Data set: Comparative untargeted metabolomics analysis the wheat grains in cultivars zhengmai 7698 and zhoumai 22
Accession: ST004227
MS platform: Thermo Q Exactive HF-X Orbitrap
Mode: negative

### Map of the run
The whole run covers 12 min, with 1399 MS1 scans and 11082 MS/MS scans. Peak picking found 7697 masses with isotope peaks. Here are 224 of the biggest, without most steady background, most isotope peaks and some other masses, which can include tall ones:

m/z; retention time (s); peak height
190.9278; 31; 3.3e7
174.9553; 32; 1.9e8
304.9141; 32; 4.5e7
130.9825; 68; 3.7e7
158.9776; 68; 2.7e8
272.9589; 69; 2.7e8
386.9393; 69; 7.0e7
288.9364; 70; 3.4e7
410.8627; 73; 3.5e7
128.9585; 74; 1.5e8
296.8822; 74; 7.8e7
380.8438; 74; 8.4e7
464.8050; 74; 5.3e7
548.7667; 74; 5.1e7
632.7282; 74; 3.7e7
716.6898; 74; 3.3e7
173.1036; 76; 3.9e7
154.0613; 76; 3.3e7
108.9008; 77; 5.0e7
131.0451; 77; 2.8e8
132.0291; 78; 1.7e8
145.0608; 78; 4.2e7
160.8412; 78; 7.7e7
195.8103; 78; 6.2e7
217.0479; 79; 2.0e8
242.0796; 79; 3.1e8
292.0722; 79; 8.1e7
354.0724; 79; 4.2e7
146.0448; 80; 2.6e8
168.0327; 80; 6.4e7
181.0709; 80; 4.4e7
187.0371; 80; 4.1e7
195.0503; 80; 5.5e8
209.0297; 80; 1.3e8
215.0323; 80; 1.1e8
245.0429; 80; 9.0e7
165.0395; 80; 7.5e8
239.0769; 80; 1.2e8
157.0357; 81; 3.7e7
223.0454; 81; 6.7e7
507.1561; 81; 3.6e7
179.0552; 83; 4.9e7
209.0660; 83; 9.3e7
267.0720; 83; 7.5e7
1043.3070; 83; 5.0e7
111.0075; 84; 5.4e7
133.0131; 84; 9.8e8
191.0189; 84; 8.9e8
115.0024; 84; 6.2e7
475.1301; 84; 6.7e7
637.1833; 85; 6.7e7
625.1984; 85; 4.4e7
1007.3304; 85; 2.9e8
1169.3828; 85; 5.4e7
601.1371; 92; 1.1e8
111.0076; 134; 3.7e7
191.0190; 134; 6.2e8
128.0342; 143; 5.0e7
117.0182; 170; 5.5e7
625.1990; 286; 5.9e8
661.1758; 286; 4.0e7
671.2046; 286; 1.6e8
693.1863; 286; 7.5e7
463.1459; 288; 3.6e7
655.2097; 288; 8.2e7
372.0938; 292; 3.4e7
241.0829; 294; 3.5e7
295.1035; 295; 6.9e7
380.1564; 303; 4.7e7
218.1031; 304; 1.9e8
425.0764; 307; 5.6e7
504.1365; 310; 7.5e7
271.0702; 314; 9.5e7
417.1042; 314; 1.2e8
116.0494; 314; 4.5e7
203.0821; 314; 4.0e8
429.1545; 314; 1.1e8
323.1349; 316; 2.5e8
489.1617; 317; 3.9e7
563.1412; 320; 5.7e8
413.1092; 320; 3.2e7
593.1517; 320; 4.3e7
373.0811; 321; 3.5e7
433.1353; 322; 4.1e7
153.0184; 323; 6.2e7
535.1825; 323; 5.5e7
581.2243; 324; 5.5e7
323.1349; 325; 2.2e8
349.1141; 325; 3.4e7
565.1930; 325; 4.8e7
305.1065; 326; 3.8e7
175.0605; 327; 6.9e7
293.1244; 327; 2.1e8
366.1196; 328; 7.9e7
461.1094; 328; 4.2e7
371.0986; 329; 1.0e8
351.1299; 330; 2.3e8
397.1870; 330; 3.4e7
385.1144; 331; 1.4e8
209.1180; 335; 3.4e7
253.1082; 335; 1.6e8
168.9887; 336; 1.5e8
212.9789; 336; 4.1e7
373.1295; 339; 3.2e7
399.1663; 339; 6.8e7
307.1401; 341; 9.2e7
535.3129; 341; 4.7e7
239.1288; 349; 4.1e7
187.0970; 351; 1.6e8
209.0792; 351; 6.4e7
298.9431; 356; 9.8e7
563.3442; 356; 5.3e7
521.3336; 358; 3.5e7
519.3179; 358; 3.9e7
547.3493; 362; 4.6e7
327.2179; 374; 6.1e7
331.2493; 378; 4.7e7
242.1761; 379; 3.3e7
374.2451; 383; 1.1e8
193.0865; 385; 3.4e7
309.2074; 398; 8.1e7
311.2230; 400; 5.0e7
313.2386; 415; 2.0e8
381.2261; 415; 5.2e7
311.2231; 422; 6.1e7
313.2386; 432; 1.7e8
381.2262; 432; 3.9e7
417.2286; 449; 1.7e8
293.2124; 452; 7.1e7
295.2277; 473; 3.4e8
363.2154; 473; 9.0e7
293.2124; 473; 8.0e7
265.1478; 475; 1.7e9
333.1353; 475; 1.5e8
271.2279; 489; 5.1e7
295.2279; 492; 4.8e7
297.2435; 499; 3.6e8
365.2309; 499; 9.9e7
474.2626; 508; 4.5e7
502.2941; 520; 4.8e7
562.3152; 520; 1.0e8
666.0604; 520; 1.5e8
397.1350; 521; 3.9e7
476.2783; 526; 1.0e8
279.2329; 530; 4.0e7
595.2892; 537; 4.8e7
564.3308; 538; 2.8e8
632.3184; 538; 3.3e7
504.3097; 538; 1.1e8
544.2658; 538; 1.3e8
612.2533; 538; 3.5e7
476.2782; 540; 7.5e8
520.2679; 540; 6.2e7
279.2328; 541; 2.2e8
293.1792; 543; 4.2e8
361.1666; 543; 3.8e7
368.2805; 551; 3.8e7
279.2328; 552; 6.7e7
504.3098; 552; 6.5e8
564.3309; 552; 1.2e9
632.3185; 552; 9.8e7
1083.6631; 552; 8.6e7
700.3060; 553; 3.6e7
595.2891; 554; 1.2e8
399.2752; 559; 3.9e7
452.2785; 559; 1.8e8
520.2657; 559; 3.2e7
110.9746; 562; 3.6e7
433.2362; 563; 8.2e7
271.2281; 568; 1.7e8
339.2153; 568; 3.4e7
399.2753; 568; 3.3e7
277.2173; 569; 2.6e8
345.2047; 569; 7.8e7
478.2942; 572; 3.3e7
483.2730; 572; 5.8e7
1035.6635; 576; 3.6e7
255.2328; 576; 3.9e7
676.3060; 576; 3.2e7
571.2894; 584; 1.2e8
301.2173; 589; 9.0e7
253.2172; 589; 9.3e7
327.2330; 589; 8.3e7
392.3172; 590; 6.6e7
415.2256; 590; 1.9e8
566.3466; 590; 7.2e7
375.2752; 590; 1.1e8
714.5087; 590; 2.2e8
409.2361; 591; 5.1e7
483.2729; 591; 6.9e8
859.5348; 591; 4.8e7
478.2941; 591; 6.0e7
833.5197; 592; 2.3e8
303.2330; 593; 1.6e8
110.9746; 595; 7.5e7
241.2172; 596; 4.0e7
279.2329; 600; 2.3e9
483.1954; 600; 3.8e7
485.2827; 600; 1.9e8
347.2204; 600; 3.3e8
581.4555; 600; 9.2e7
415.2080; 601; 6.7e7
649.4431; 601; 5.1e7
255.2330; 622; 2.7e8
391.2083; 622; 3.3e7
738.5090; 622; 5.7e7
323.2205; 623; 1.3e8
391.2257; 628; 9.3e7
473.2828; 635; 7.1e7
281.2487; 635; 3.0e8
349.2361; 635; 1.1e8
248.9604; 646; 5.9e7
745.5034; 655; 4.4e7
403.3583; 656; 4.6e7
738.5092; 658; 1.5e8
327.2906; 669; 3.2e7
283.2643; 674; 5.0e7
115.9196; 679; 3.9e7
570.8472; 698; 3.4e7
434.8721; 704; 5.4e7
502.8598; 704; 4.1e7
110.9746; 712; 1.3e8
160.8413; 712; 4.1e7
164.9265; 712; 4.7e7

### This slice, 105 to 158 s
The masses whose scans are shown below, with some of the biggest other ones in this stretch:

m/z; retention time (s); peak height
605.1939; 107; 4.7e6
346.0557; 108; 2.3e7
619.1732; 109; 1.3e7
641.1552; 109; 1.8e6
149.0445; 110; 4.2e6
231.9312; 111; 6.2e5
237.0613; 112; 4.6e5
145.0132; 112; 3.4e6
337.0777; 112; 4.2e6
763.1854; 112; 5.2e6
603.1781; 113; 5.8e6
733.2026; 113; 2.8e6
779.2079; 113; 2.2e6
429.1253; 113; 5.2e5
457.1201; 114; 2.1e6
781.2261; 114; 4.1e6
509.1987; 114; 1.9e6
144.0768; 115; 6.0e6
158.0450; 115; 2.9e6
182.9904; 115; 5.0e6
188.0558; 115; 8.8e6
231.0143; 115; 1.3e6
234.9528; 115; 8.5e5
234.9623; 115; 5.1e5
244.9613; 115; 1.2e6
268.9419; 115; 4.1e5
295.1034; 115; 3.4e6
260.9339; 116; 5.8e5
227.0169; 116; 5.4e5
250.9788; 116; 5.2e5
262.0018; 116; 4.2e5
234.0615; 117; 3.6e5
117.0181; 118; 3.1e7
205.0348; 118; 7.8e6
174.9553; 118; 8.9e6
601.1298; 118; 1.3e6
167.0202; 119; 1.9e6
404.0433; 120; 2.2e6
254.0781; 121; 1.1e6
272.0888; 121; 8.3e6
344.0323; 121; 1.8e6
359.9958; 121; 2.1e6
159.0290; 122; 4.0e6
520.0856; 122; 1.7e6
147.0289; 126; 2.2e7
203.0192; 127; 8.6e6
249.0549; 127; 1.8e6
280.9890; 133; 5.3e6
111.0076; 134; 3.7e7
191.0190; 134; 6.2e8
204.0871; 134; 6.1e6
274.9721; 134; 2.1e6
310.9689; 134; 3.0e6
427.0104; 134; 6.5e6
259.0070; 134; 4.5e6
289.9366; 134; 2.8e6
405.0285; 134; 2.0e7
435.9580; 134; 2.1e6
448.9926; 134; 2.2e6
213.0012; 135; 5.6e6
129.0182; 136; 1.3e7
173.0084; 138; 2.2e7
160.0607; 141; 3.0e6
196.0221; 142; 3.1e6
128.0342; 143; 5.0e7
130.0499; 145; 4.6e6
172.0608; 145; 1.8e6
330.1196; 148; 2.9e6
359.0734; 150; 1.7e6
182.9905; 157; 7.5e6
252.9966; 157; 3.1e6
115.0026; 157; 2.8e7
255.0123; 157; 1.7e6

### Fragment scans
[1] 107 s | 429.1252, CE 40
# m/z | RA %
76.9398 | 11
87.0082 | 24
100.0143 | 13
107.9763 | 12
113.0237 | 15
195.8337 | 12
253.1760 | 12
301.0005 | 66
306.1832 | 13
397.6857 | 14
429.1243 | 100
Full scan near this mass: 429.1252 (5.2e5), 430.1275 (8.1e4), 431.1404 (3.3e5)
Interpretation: Tentative composition C15H25O14-. Some main peaks are unassigned, so the spectrum may be mixed.

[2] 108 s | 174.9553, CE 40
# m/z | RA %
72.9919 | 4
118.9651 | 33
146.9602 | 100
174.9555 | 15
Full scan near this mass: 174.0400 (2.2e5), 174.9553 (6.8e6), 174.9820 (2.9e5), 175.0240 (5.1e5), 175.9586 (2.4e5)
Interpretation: Likely calcium adduct ion: CaC3H3O6-.

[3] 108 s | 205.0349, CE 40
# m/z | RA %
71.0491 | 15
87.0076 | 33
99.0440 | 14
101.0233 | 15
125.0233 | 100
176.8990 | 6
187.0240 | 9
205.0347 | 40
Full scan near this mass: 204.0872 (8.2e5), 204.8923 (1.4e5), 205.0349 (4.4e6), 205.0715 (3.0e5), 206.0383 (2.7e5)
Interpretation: C7H10O7, seen as [M-H]-. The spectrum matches 2-methylcitrate, CC(C(=O)O)C(O)(CC(=O)O)C(=O)O (MSI level 2).
Annotated peaks:
  205.0347 precursor
  187.0240 C7H7O6- loss of H2O
  125.0233 C6H5O3- loss of CH4O4
  101.0233 C4H5O3-
  99.0440 C5H7O2-
  87.0076 C3H3O3-
  71.0491 C4H7O-

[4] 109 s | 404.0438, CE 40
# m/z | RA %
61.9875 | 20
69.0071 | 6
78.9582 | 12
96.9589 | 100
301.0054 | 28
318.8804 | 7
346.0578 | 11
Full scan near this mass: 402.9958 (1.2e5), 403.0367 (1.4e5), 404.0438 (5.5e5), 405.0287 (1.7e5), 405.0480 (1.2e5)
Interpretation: Reads as inorganic or metal-containing ion. This scan alone may not settle the call.

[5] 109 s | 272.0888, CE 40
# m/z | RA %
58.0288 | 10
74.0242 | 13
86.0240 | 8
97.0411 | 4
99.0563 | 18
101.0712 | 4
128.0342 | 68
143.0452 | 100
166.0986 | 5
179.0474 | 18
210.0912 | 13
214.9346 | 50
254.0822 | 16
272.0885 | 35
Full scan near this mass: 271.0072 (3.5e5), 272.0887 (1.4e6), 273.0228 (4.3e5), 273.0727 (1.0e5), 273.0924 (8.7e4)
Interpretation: The ion is C10H14N3O6-.
Annotated peaks:
  272.0885 precursor
  166.0986 C8H12N3O-
  143.0452 C5H7N2O3-
  128.0342 C5H6NO3-
  101.0712 C4H9N2O-
  99.0563 C4H7N2O-
  97.0411 C4H5N2O-
  86.0240 C3H4NO2-
  74.0242 C2H4NO2-
  58.0288 C2H4NO-

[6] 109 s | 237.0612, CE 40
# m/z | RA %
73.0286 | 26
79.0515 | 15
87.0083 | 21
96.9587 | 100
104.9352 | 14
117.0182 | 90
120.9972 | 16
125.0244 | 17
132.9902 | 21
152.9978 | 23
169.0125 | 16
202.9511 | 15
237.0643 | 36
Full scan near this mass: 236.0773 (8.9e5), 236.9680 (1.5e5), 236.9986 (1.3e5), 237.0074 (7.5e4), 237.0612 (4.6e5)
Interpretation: Tentative composition C8H13O8-. Another ion of the same compound would help confirm this.

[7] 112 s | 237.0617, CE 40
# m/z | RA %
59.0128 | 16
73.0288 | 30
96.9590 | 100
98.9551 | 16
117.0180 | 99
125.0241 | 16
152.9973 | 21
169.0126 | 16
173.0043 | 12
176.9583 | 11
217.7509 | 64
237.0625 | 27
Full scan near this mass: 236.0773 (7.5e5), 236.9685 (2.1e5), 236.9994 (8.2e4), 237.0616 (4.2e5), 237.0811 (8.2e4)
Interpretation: Tentative composition C8H13O8-. Another ion of the same compound would help confirm this. Some main peaks are unassigned, so the spectrum may be mixed. The spectrum may be mixed.

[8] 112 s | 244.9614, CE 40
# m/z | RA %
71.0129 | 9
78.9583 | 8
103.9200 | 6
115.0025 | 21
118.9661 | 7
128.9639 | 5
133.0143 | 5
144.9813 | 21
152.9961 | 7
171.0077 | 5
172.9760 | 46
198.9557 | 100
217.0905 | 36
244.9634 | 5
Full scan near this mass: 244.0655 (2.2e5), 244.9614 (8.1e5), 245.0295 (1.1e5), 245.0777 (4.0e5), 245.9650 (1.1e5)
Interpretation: Reads as inorganic or metal-containing ion.

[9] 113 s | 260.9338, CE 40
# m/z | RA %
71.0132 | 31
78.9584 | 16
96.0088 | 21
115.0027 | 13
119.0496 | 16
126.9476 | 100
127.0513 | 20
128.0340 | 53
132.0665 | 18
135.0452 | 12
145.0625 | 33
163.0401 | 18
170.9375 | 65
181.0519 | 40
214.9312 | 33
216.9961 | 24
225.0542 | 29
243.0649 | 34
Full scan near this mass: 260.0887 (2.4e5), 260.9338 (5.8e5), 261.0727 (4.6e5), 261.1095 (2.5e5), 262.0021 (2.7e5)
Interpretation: Unknown. The spectrum may be mixed.

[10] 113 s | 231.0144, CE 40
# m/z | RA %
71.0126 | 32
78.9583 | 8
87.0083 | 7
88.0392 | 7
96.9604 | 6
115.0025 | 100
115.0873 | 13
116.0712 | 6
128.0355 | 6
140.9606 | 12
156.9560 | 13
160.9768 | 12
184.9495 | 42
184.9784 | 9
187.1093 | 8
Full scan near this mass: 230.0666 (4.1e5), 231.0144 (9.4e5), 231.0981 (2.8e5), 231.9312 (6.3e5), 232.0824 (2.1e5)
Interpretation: The ion at 115.0025 would be the monomer if this is a proton-bound dimer.

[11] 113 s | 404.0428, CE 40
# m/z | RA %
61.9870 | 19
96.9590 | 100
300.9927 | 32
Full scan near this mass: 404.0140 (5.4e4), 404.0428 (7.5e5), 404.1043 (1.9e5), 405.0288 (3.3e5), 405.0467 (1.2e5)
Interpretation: Reads as inorganic or metal-containing ion. This scan alone may not settle the call.

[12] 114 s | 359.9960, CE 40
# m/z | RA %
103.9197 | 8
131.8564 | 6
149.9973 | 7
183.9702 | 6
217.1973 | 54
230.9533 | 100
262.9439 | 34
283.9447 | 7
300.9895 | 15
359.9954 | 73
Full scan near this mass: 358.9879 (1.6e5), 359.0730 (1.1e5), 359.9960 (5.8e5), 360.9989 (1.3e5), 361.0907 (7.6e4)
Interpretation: Reads as inorganic or metal-containing ion.

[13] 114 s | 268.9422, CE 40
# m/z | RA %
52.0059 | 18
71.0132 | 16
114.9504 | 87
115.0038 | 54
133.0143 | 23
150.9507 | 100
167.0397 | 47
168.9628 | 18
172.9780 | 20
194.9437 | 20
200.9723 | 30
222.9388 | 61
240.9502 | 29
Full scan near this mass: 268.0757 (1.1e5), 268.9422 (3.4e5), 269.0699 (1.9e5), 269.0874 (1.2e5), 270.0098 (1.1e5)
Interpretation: Reads as inorganic or metal-containing ion. The spectrum may be mixed.

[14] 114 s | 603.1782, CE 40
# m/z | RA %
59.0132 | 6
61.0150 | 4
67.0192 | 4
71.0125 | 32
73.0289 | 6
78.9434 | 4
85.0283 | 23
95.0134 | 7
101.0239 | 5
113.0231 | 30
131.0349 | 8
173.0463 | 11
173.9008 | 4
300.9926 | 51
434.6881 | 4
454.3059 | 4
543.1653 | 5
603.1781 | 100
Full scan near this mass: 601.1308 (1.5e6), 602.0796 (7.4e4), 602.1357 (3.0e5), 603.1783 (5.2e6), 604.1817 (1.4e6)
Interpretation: Unknown.

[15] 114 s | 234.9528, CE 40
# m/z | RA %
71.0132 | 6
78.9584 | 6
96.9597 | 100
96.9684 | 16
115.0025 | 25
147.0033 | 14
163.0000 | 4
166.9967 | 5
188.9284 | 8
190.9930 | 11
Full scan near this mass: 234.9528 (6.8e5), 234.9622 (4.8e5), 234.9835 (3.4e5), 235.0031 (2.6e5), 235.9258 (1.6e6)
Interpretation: Not annotated. The spectrum may be mixed.

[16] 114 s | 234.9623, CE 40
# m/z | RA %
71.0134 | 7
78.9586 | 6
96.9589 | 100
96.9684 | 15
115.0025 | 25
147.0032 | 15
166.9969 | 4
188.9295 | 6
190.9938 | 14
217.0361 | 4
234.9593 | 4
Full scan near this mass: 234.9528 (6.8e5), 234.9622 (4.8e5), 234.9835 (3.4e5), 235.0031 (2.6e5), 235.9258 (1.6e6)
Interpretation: No annotation. The spectrum may be mixed.

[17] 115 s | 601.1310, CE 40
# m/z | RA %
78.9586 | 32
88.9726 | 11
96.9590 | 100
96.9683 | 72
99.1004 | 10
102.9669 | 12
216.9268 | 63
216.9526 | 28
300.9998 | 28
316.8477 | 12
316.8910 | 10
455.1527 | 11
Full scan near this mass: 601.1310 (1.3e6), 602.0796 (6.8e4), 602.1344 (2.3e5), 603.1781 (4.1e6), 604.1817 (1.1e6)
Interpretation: Reads as inorganic or metal-containing ion.

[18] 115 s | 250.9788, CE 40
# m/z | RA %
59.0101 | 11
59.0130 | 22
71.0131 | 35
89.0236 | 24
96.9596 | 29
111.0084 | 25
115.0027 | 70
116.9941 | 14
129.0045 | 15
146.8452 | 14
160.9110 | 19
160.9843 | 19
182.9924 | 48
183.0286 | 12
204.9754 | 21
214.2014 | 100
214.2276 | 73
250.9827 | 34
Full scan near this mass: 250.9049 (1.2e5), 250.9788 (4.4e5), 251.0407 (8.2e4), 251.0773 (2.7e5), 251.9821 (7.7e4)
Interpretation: Unassigned. The spectrum may be mixed.

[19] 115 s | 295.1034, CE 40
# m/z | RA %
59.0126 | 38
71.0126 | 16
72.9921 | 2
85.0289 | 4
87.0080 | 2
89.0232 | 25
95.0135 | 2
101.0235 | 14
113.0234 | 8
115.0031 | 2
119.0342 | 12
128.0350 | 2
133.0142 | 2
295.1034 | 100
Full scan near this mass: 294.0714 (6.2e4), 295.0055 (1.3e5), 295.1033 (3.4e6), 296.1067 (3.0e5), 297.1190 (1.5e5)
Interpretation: C11H19O9-; most likely C11H20O9 as [M-H]-. No structure assigned.
Annotated peaks:
  295.1034 precursor
  133.0142 C4H5O5-
  119.0342 C4H7O4-
  115.0031 C4H3O4-
  113.0234 C5H5O3-
  101.0235 C4H5O3-
  95.0135 C5H3O2-
  89.0232 C3H5O3-
  87.0080 C3H3O3-
  85.0289 C4H5O2-
  72.9921 C2HO3-
  71.0126 C3H3O2-
  59.0126 C2H3O2-

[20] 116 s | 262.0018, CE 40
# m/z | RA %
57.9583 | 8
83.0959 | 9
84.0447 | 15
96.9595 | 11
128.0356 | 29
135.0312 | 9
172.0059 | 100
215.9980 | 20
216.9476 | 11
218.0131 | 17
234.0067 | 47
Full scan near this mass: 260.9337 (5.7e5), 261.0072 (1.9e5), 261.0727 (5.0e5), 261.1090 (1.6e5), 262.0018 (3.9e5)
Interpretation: Tentative composition C8H8NO7S-.
Annotated peaks:
  234.0067 C7H8NO6S- loss of CO
  172.0059 C6H6NO3S- loss of C2H2O4
  96.9595 HO4S-
  84.0447 C4H6NO-

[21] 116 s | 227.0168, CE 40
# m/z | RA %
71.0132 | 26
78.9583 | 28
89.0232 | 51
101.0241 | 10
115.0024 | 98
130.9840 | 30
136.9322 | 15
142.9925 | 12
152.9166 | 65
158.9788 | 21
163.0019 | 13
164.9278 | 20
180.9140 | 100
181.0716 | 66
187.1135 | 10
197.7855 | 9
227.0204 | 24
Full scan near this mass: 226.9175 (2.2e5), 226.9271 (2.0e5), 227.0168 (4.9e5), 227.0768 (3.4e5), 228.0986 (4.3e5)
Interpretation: Appears at about the same time as scan 3, and together they fit one molecule, C7H10O7, as [M-H]- there and [M+Na-2H]- here. So this ion is probably C7H8NaO7-.

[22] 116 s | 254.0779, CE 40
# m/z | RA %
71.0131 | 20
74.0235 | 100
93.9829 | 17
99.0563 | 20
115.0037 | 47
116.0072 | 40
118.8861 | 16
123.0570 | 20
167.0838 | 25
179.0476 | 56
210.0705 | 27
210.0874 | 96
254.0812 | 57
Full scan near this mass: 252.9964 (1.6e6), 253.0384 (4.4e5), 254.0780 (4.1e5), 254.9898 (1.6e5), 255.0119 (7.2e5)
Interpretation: Losses from the precursor: CO2 to 210.0874.

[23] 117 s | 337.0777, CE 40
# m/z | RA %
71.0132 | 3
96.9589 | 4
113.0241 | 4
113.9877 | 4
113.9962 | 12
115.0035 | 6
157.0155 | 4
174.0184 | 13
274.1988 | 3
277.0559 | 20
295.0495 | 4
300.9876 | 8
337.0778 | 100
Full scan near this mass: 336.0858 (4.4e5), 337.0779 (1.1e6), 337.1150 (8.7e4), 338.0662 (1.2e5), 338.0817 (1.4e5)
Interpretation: Losses from the precursor: C2H4O2 to 277.0559.

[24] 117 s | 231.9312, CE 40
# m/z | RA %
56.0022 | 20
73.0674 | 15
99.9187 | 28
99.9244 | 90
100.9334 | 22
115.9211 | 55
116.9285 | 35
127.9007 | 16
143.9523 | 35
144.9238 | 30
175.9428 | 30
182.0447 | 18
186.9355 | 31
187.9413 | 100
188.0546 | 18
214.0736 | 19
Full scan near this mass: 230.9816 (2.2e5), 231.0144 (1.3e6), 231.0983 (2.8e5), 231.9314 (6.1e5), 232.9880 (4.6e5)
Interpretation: Reads as inorganic or metal-containing ion.

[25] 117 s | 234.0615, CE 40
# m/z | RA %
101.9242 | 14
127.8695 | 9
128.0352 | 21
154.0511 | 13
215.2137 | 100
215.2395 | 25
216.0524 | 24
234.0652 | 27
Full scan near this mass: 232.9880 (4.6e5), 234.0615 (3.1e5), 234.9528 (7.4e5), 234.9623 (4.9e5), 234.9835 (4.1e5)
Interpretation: Tentative composition C8H12NO7-. This scan alone may not settle the call. Some main peaks are unassigned, so the spectrum may be mixed.

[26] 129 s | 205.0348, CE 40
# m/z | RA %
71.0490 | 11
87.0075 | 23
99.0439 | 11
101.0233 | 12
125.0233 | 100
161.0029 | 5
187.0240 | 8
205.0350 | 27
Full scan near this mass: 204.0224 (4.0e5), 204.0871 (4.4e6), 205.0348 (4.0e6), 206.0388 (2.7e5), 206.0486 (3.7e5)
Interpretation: The ion is C7H9O7-.
Annotated peaks:
  205.0350 precursor
  187.0240 C7H7O6- loss of H2O
  125.0233 C6H5O3- loss of CH4O4
  101.0233 C4H5O3-
  99.0439 C5H7O2-
  87.0075 C3H3O3-
  71.0490 C4H7O-

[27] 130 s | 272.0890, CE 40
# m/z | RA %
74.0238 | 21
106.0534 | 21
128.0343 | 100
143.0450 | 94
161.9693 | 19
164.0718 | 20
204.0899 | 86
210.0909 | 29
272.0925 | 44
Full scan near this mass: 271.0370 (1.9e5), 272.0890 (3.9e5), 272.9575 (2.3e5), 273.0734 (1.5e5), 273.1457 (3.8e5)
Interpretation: C10H14N3O6-; most likely C10H15N3O6 as [M-H]-. No structure assigned. This scan alone may not settle the call.
Chance of each structure for C10H15N3O6 [M-H]-:
  C=C(NC(=O)CCC(N)C(=O)O)C(=O)NCC(=O)O, p=0.39
  COC(=O)C=CC(=O)NCC(N)C(=O)NCC(=O)O, p=0.09
  none of these, p=0.52
Annotated peaks:
  143.0450 C5H7N2O3-
  128.0343 C5H6NO3-
  106.0534 C6H6N2-•
  74.0238 C2H4NO2-

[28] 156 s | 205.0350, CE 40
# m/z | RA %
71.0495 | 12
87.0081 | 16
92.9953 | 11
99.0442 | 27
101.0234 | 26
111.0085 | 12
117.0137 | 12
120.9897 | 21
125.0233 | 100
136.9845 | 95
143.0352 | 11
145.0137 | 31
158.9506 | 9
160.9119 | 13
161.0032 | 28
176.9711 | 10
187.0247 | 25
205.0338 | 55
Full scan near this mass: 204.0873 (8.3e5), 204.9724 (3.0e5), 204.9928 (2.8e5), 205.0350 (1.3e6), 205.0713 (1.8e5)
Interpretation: The ion is C7H9O7-.
Annotated peaks:
  205.0338 precursor
  187.0247 C7H7O6- loss of H2O
  145.0137 C5H5O5- loss of C2H4O2
  125.0233 C6H5O3- loss of CH4O4
  111.0085 C5H3O3- loss of C2H6O4
  101.0234 C4H5O3-
  99.0442 C5H7O2-
  87.0081 C3H3O3-
  71.0495 C4H7O-

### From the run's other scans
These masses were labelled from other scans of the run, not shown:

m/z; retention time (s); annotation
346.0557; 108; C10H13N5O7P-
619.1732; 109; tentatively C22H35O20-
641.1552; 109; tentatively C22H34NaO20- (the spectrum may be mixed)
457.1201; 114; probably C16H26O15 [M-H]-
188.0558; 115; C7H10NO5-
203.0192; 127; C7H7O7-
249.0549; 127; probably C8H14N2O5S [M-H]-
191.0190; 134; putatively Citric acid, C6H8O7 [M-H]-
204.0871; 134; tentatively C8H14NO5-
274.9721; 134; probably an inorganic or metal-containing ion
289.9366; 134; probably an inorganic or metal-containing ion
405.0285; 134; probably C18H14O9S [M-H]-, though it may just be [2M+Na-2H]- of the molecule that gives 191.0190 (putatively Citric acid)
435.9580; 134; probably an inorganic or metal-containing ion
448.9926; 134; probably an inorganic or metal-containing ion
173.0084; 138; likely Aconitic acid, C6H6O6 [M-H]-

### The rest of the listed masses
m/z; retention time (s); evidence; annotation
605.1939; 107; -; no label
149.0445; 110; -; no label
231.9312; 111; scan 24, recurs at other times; probably an inorganic or metal-containing ion (perhaps background, or a peak's tail)
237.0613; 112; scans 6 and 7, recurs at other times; tentatively C8H13O8- (perhaps background, or a peak's tail)
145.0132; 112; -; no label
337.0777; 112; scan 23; no label
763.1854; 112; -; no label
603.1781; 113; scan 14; no label
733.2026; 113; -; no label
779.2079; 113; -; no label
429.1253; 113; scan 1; tentatively C15H25O14- (the spectrum may be mixed)
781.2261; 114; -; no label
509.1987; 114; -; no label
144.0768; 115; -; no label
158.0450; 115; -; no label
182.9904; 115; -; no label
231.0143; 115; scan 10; no label
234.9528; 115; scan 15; no label
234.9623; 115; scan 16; no label
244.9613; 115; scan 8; probably an inorganic or metal-containing ion
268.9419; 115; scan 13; probably an inorganic or metal-containing ion
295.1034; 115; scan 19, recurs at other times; probably C11H20O9 [M-H]- (perhaps background, or a peak's tail)
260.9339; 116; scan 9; no label
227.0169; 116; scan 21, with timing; probably [M+Na-2H]- of the molecule that gives 205.0348 (putatively 2-methylcitrate)
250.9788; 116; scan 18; no label
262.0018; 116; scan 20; tentatively C8H8NO7S-
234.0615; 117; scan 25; tentatively C8H12NO7- (the spectrum may be mixed)
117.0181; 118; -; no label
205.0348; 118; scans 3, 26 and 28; putatively 2-methylcitrate, C7H10O7 [M-H]-
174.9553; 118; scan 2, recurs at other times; probably a calcium adduct ion (perhaps background, or a peak's tail)
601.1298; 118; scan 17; probably an inorganic or metal-containing ion
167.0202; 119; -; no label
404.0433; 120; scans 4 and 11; probably an inorganic or metal-containing ion
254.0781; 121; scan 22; no label
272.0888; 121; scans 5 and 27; probably C10H15N3O6 [M-H]-
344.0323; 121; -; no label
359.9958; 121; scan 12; probably an inorganic or metal-containing ion
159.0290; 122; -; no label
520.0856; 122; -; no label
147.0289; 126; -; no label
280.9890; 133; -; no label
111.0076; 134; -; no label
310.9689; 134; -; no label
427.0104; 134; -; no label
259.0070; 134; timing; probably [M-H+HCOONa]- of the molecule that gives 191.0190 (putatively Citric acid)
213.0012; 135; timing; probably [M+Na-2H]- of the molecule that gives 191.0190 (putatively Citric acid)
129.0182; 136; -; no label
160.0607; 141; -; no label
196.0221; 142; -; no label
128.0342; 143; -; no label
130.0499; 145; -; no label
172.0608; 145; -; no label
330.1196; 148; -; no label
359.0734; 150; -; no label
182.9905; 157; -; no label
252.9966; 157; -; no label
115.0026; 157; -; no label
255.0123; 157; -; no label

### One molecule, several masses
- At 118 s, 2 masses probably come from one molecule, putatively 2-methylcitrate (C7H10O7): 205.0348 [M-H]- and 227.0169 [M+Na-2H]-.
- At 134 s, 3 masses probably come from one molecule, putatively Citric acid (C6H8O7): 191.0190 [M-H]-, 213.0012 [M+Na-2H]- and 259.0070 [M-H+HCOONa]-.